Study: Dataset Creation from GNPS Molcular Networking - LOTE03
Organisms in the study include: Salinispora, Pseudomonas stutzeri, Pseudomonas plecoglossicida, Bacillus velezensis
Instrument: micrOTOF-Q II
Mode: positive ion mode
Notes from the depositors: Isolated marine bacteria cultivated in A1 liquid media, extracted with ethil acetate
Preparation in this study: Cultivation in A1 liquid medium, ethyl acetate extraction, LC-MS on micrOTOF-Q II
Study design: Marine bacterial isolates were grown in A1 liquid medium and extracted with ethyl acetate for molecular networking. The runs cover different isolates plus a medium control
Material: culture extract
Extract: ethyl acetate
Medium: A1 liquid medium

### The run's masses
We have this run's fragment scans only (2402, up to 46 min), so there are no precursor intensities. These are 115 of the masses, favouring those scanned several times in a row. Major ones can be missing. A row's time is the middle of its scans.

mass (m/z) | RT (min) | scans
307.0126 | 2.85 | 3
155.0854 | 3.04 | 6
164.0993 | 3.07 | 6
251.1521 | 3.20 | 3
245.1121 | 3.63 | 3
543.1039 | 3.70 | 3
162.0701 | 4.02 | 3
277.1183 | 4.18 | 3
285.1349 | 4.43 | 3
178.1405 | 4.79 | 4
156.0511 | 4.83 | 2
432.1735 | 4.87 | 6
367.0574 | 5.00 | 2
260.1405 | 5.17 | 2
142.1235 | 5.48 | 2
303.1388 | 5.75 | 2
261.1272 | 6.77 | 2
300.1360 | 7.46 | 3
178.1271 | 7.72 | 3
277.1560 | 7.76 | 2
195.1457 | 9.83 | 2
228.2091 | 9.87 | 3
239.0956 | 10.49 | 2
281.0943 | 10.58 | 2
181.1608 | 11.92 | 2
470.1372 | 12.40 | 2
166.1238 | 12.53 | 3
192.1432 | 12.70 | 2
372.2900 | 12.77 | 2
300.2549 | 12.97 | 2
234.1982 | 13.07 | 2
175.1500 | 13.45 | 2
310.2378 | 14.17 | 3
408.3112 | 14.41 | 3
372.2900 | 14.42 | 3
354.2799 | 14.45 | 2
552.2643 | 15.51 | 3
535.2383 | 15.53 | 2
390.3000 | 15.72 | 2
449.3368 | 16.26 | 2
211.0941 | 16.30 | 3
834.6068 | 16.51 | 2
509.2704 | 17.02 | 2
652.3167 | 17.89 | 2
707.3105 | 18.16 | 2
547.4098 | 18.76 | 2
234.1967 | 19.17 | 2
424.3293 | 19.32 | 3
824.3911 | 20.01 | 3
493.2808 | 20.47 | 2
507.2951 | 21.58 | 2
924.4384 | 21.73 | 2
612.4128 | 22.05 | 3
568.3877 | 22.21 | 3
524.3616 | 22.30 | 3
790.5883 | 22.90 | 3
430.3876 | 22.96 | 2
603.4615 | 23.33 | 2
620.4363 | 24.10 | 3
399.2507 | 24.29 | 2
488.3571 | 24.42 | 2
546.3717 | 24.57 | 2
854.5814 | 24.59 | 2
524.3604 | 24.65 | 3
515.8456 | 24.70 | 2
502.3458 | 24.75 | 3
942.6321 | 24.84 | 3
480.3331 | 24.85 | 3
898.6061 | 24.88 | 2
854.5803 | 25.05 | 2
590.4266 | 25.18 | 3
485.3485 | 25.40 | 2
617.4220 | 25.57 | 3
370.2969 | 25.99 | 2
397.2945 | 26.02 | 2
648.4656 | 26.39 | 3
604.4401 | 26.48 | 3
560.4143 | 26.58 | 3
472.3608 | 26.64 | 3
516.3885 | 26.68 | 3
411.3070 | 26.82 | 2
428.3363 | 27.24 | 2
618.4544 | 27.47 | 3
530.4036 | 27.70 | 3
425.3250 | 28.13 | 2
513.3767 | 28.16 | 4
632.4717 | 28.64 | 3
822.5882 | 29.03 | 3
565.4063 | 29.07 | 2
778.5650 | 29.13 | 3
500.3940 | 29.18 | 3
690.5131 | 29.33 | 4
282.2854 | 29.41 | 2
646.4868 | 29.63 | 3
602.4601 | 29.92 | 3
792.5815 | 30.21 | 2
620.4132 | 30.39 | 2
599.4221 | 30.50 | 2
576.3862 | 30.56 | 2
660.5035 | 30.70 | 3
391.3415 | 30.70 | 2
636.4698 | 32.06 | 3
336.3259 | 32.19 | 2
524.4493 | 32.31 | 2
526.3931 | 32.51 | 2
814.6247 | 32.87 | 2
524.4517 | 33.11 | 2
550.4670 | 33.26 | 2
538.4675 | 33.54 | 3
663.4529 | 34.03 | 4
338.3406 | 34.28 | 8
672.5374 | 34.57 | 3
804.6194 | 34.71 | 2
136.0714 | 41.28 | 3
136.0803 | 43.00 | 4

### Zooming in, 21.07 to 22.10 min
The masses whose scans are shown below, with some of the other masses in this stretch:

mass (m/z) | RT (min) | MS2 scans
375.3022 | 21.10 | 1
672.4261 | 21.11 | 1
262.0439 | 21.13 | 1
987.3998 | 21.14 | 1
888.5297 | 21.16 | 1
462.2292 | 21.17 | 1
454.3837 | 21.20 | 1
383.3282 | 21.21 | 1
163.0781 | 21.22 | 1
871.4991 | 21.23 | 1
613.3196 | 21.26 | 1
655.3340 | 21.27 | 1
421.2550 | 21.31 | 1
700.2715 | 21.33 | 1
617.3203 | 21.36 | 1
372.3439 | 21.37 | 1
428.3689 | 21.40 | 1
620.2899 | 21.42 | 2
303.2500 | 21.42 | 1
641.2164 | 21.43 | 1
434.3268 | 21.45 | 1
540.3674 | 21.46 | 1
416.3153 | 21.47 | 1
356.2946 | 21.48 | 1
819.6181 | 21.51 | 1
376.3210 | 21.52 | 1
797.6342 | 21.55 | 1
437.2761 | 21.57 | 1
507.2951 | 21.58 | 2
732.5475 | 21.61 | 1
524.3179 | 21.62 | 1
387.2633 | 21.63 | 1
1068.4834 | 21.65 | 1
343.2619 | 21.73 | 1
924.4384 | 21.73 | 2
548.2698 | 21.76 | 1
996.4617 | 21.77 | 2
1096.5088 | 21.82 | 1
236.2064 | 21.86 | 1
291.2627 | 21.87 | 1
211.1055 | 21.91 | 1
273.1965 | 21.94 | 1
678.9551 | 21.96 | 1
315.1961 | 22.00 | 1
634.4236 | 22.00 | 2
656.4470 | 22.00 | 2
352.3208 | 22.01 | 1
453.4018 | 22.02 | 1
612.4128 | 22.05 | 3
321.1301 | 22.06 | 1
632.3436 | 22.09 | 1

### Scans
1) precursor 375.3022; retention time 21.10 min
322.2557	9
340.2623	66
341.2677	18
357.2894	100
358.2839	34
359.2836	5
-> Ion formula probably C23H39N2O2+.
Peak formulas, by exact mass: 357.2894: C23H37N2O+ loss of H2O; 340.2623: C23H34NO+ loss of H2O + NH3; 322.2557: C23H32N+ loss of 2 H2O + NH3

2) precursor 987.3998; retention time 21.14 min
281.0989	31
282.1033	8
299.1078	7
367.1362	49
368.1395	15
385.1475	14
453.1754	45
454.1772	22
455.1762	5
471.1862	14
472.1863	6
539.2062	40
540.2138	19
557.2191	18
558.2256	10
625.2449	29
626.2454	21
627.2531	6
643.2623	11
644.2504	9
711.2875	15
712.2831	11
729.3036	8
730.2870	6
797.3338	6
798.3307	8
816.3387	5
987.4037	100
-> Likely formula C44H68O23 ([M+Na]+, ion C44H68NaO23+). Likely class: Carboxylic acids and derivatives.
Possible structures for C44H68O23 [M+Na]+ (probability): CC(O)CC(=O)OC(C)CC(=O)OC(C)CC(=O)OC(C)CC(=O)OC(C)CC(=O)OC(C)CC(=O)OC(C)CC(=O)OC(C)CC(=O)OC(C)CC(=O)OC(C)CC(=O)OC(C)CC(=O)O (in silico), p=0.20; not listed, p=0.80

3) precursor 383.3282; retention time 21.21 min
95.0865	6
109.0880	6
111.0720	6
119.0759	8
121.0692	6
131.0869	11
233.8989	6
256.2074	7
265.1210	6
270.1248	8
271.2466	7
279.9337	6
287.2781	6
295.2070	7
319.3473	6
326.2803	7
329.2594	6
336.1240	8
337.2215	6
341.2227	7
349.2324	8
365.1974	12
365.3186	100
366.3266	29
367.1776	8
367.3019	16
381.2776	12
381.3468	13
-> Mass differences fit H2O to 365.3186. Candidate ion formulas, none certain: C22H43N2O3+, score 0.59; C27H43O+, score 0.41. If right, neutral C22H42N2O3, [M+H]+. Assuming C22H43N2O3+: fragments: 365.3186 C22H41N2O2+, 131.0869 C10H11+, 95.0865 C7H11+. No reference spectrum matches.

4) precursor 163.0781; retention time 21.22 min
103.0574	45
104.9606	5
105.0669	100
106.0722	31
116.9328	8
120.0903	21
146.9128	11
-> Likely formula C10H10O2 ([M+H]+, ion C10H11O2+). Much of the strong signal is not assigned to this ion.

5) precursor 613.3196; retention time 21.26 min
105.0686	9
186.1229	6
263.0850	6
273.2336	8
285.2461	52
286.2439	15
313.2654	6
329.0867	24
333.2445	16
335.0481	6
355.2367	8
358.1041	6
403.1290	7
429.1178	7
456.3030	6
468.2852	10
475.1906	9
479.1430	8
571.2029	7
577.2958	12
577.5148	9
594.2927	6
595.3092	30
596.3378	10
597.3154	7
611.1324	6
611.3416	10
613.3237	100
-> Mass differences fit H2O to 595.3092, 2 H2O to 577.2958. No formula scored well. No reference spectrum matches.

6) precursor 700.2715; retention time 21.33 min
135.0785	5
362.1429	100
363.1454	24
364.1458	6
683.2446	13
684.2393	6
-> Mass differences fit NH3 to 683.2446. Candidate ion formulas, none certain: C35H40F2N3O10+, score 0.67; C34H42N3O13+, score 0.22; C38H42N3O8S+, score 0.08. Assuming C35H40F2N3O10+: assigned product ions: 684.2393 C34H36F2N3O10+, 683.2446 C35H37F2N2O10+. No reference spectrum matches.

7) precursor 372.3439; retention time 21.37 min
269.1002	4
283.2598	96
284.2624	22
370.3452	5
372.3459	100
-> Ion formula probably C22H46NO3+. This scan alone may not settle the call.

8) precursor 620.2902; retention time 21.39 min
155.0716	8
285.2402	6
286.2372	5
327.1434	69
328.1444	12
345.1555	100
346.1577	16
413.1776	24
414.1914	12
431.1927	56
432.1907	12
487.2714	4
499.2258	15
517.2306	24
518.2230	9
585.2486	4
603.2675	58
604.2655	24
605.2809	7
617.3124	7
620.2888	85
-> Ion formula probably C28H46NO14+.
Peak formulas, by exact mass: 620.2888: C28H46NO14+ (precursor); 604.2655: C27H42NO14+ loss of CH4; 603.2675: C28H43O14+ loss of NH3; 585.2486: C28H41O13+ loss of H2O + NH3; 518.2230: C23H36NO12+ loss of C5H10O2; 517.2306: C24H37O12+ loss of C4H9NO2; 432.1907: C19H30NO10+ loss of C9H16O4; 431.1927: C20H31O10+ loss of C8H15NO4; 413.1776: C20H29O9+; 345.1555: C16H25O8+; 327.1434: C16H23O7+; 286.2372: C16H32NO3+; 285.2402: C17H33O3+; 155.0716: C8H11O3+

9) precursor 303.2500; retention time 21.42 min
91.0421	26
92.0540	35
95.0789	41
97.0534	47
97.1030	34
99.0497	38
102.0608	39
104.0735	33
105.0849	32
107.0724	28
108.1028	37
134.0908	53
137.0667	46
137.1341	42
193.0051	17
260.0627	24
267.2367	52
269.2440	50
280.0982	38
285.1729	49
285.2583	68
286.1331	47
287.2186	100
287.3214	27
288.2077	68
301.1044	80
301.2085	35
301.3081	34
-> Fragments with one fitting formula: 97.1030 C7H13+. No formula scored well. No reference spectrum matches.

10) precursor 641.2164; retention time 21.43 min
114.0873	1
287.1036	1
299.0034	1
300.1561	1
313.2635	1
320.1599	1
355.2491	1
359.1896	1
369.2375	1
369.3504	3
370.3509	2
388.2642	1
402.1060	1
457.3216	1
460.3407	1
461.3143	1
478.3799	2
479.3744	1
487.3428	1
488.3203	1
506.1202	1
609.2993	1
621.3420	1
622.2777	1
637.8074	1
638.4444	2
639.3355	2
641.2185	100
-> Ion formula probably C28H42KO14+. This ion alone may not settle the call.

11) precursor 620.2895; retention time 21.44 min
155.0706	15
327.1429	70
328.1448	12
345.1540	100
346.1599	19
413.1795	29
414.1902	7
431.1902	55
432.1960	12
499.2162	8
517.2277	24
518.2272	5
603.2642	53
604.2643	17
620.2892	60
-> [M+NH4]+ of C28H42O14; best candidate, uncertain: CC1CC(=O)OC(C)CC(=O)OC(C)CC(=O)OC(C)CC(=O)OC(C)CC(=O)OC(C)CC(=O)OC(C)CC(=O)O1.
Possible structures for C28H42O14 [M+NH4]+ (probability): CC1CC(=O)OC(C)CC(=O)OC(C)CC(=O)OC(C)CC(=O)OC(C)CC(=O)OC(C)CC(=O)OC(C)CC(=O)O1, p=0.64; CCC1OC(=O)C(CC)OC(=O)C(CC)OC(=O)C(CC)OC(=O)C(CC)OC(=O)C(CC)OC(=O)C(CC)OC1=O, p=0.04; not listed, p=0.32
Peak formulas, by exact mass: 620.2892: C28H46NO14+ (precursor); 604.2643: C27H42NO14+ loss of CH4; 603.2642: C28H43O14+ loss of NH3; 518.2272: C23H36NO12+ loss of C5H10O2; 517.2277: C24H37O12+ loss of C4H9NO2; 499.2162: C24H35O11+ loss of C4H11NO3; 431.1902: C20H31O10+ loss of C8H15NO4; 413.1795: C20H29O9+; 345.1540: C16H25O8+; 327.1429: C16H23O7+; 155.0706: C8H11O3+

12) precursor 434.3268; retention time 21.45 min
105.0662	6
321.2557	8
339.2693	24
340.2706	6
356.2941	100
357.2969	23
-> Likely formula C26H43NO4 ([M+H]+, ion C26H44NO4+). Likely class: Steroids and steroid derivatives.
Peak formulas, by exact mass: 356.2941: C24H38NO+ loss of C2H6O3; 339.2693: C24H35O+; 321.2557: C24H33+

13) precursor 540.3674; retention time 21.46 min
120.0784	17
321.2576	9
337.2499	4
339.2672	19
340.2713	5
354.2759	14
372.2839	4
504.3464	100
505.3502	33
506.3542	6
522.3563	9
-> Likely Phe-DCA, CC(CCC(=O)NC(Cc1ccccc1)C(=O)O)C1CCC2C3CCC4CC(O)CCC4(C)C3CC(O)C12C or a close isomer (C33H49NO5, [M+H]+). Likely class: Steroids and steroid derivatives.
Peak formulas, by exact mass: 522.3563: C33H48NO4+ loss of H2O; 504.3464: C33H46NO3+ loss of 2 H2O; 339.2672: C24H35O+; 337.2499: C24H33O+; 321.2576: C24H33+

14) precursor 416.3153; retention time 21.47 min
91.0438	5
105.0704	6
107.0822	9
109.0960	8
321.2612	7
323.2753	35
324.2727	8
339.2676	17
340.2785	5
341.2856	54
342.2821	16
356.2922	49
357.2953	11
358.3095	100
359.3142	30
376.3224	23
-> Ion formula probably C26H42NO3+. This ion alone may not settle the call.
Peak formulas, by exact mass: 358.3095: C24H40NO+ loss of C2H2O2; 356.2922: C24H38NO+ loss of C2H4O2; 342.2821: C23H36NO+ loss of C3H6O2; 341.2856: C24H37O+ loss of C2H5NO2; 339.2676: C24H35O+ loss of C2H7NO2; 324.2727: C23H34N+ loss of C3H8O3; 323.2753: C24H35+ loss of C2H7NO3; 321.2612: C24H33+; 105.0704: C8H9+

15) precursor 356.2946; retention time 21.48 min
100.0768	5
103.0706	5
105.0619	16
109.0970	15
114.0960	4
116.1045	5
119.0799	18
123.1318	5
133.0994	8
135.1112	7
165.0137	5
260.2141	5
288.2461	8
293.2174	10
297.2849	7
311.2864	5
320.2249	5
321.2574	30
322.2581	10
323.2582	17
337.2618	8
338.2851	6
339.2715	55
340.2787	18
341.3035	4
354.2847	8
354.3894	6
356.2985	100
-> Mass differences fit H2O to 338.2851, H2O + NH3 to 321.2574. Fragments with one fitting formula: 135.1112 C5H15N2O2+, 119.0799 C4H11N2O2+. No formula scored well. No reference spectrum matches.

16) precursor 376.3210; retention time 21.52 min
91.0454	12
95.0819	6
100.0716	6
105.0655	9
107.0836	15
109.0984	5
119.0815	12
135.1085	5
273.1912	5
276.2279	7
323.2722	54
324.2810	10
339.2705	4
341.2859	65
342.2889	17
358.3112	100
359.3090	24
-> Mass differences fit H2O to 358.3112, H2O + NH3 to 341.2859. Candidate ion formulas, none certain: C24H42NO2+, score 0.89. If right, neutral C24H41NO2, [M+H]+. Assuming C24H42NO2+: assigned product ions: 358.3112 C24H40NO+, 341.2859 C24H37O+, 323.2722 C24H35+. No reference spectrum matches.

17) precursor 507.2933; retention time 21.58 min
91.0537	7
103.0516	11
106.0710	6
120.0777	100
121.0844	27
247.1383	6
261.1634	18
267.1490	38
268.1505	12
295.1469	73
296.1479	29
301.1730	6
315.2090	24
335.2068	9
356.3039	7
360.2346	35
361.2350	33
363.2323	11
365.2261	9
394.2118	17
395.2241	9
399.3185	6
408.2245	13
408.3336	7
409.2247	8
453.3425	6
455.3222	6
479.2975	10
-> Mass differences fit C6H10O4 to 361.2350. Fragments with one fitting formula: 121.0844 C5H13O3+. No formula scored well. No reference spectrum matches.

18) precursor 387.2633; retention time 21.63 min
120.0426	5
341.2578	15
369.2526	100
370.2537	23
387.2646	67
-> Mass differences fit H2O to 369.2526, CH2O2 to 341.2578. Candidate ion formulas, none certain: C18H35N4O5+, score 0.22. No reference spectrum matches.

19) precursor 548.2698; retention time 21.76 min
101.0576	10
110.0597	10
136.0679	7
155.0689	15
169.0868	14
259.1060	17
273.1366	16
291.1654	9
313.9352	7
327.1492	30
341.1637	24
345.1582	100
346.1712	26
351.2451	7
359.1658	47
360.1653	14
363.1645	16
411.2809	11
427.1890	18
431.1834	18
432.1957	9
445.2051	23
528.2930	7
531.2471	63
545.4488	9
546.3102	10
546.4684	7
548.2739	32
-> Precursor ion composition C21H38N7O10+; no structure assigned.
Peak formulas, by exact mass: 548.2739: C21H38N7O10+ (precursor); 531.2471: C21H35N6O10+ loss of NH3; 445.2051: C17H29N6O8+ loss of C4H9NO2; 327.1492: C10H23N4O8+; 291.1654: C11H23N4O5+; 169.0868: C9H13O3+; 110.0597: C6H8NO+

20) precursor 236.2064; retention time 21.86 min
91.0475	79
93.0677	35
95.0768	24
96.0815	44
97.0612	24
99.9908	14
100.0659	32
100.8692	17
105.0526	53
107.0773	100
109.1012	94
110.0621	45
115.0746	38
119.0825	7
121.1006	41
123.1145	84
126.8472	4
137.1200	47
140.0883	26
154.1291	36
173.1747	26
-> Fragments with one fitting formula: 173.1747 C8H21N4+. No formula scored well. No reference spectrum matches.

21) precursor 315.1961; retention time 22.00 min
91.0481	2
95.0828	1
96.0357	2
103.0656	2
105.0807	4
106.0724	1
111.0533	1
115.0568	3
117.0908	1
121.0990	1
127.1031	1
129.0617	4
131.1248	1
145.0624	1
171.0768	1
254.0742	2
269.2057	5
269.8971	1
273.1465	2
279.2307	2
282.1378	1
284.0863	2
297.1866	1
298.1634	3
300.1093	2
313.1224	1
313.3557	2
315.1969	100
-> Ion formula probably C20H27O3+. This scan alone may not settle the call.

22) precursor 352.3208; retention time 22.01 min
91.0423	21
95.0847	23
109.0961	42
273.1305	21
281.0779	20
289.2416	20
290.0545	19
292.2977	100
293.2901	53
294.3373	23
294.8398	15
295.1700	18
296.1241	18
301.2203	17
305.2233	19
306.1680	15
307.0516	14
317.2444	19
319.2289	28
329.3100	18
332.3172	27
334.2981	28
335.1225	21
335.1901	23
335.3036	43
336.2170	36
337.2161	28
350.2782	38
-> Ion formula probably C22H42NO2+. This scan alone may not settle the call. Much of the strong signal is not assigned to this ion.

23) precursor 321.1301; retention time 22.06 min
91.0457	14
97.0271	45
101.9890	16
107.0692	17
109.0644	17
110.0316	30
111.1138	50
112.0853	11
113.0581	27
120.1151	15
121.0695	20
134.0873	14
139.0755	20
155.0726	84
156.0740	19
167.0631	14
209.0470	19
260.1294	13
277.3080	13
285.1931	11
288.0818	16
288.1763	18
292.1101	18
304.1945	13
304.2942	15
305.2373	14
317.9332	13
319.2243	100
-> Fragments with one fitting formula: 120.1151 C4H14N3O+, 107.0692 C4H11O3+. No formula scored well. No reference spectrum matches.

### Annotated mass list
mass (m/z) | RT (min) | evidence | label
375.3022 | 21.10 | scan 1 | tentatively C23H39N2O2+
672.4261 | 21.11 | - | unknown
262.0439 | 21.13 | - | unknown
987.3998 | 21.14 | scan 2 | probably C44H68O23 [M+Na]+
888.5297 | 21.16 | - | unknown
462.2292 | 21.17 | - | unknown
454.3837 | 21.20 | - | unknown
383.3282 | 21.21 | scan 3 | unknown
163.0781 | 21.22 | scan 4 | probably C10H10O2 [M+H]+ (the spectrum may be mixed)
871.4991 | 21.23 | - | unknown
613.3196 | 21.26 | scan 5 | unknown
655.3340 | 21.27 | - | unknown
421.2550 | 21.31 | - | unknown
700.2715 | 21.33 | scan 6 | unknown
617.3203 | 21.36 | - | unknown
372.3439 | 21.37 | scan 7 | tentatively C22H46NO3+
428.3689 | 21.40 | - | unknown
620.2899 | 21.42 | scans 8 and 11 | tentatively CC1CC(=O)OC(C)CC(=O)OC(C)CC(=O)OC(C)CC(=O)OC(C)CC(=O)OC(C)CC(=O)OC(C)CC(=O)O1, C28H42O14 [M+NH4]+, usually a lab contaminant
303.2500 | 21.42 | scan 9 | unknown
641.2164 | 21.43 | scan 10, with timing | probably [M+K]+ of the molecule that gives 620.2899 (C28H42O14), usually a lab contaminant
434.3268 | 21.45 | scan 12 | probably C26H43NO4 [M+H]+
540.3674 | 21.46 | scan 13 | likely Phe-DCA or an isomer, C33H49NO5 [M+H]+
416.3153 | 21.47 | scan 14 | tentatively C26H42NO3+
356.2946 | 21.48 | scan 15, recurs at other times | unknown (perhaps background, or a peak's tail)
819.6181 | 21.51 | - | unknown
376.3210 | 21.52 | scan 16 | unknown
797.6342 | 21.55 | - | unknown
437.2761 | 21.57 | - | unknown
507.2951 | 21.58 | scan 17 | unknown
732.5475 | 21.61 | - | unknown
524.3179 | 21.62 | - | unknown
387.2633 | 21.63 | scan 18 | unknown
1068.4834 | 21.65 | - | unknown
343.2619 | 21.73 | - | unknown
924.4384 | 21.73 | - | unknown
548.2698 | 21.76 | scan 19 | C21H38N7O10+
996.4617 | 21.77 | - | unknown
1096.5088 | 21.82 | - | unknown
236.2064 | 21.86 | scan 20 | unknown
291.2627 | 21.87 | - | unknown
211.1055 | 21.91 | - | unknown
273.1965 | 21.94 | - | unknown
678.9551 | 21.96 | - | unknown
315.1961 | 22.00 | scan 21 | tentatively C20H27O3+
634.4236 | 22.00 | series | probably an ethoxylated polymer, one of a series with steps of C2H4O
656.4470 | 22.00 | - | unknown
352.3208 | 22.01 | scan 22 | tentatively C22H42NO2+ (the spectrum may be mixed)
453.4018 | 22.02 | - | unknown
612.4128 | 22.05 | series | probably an ethoxylated polymer, one of a series with steps of C2H4O
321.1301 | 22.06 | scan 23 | unknown
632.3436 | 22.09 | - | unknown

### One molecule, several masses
- At 21.42 min, 2 masses probably come from one molecule, tentatively CC1CC(=O)OC(C)CC(=O)OC(C)CC(=O)OC(C)CC(=O)OC(C)CC(=O)OC(C)CC(=O)OC(C)CC(=O)O1 (C28H42O14), usually a lab contaminant: 620.2899 [M+NH4]+ and 641.2164 [M+K]+.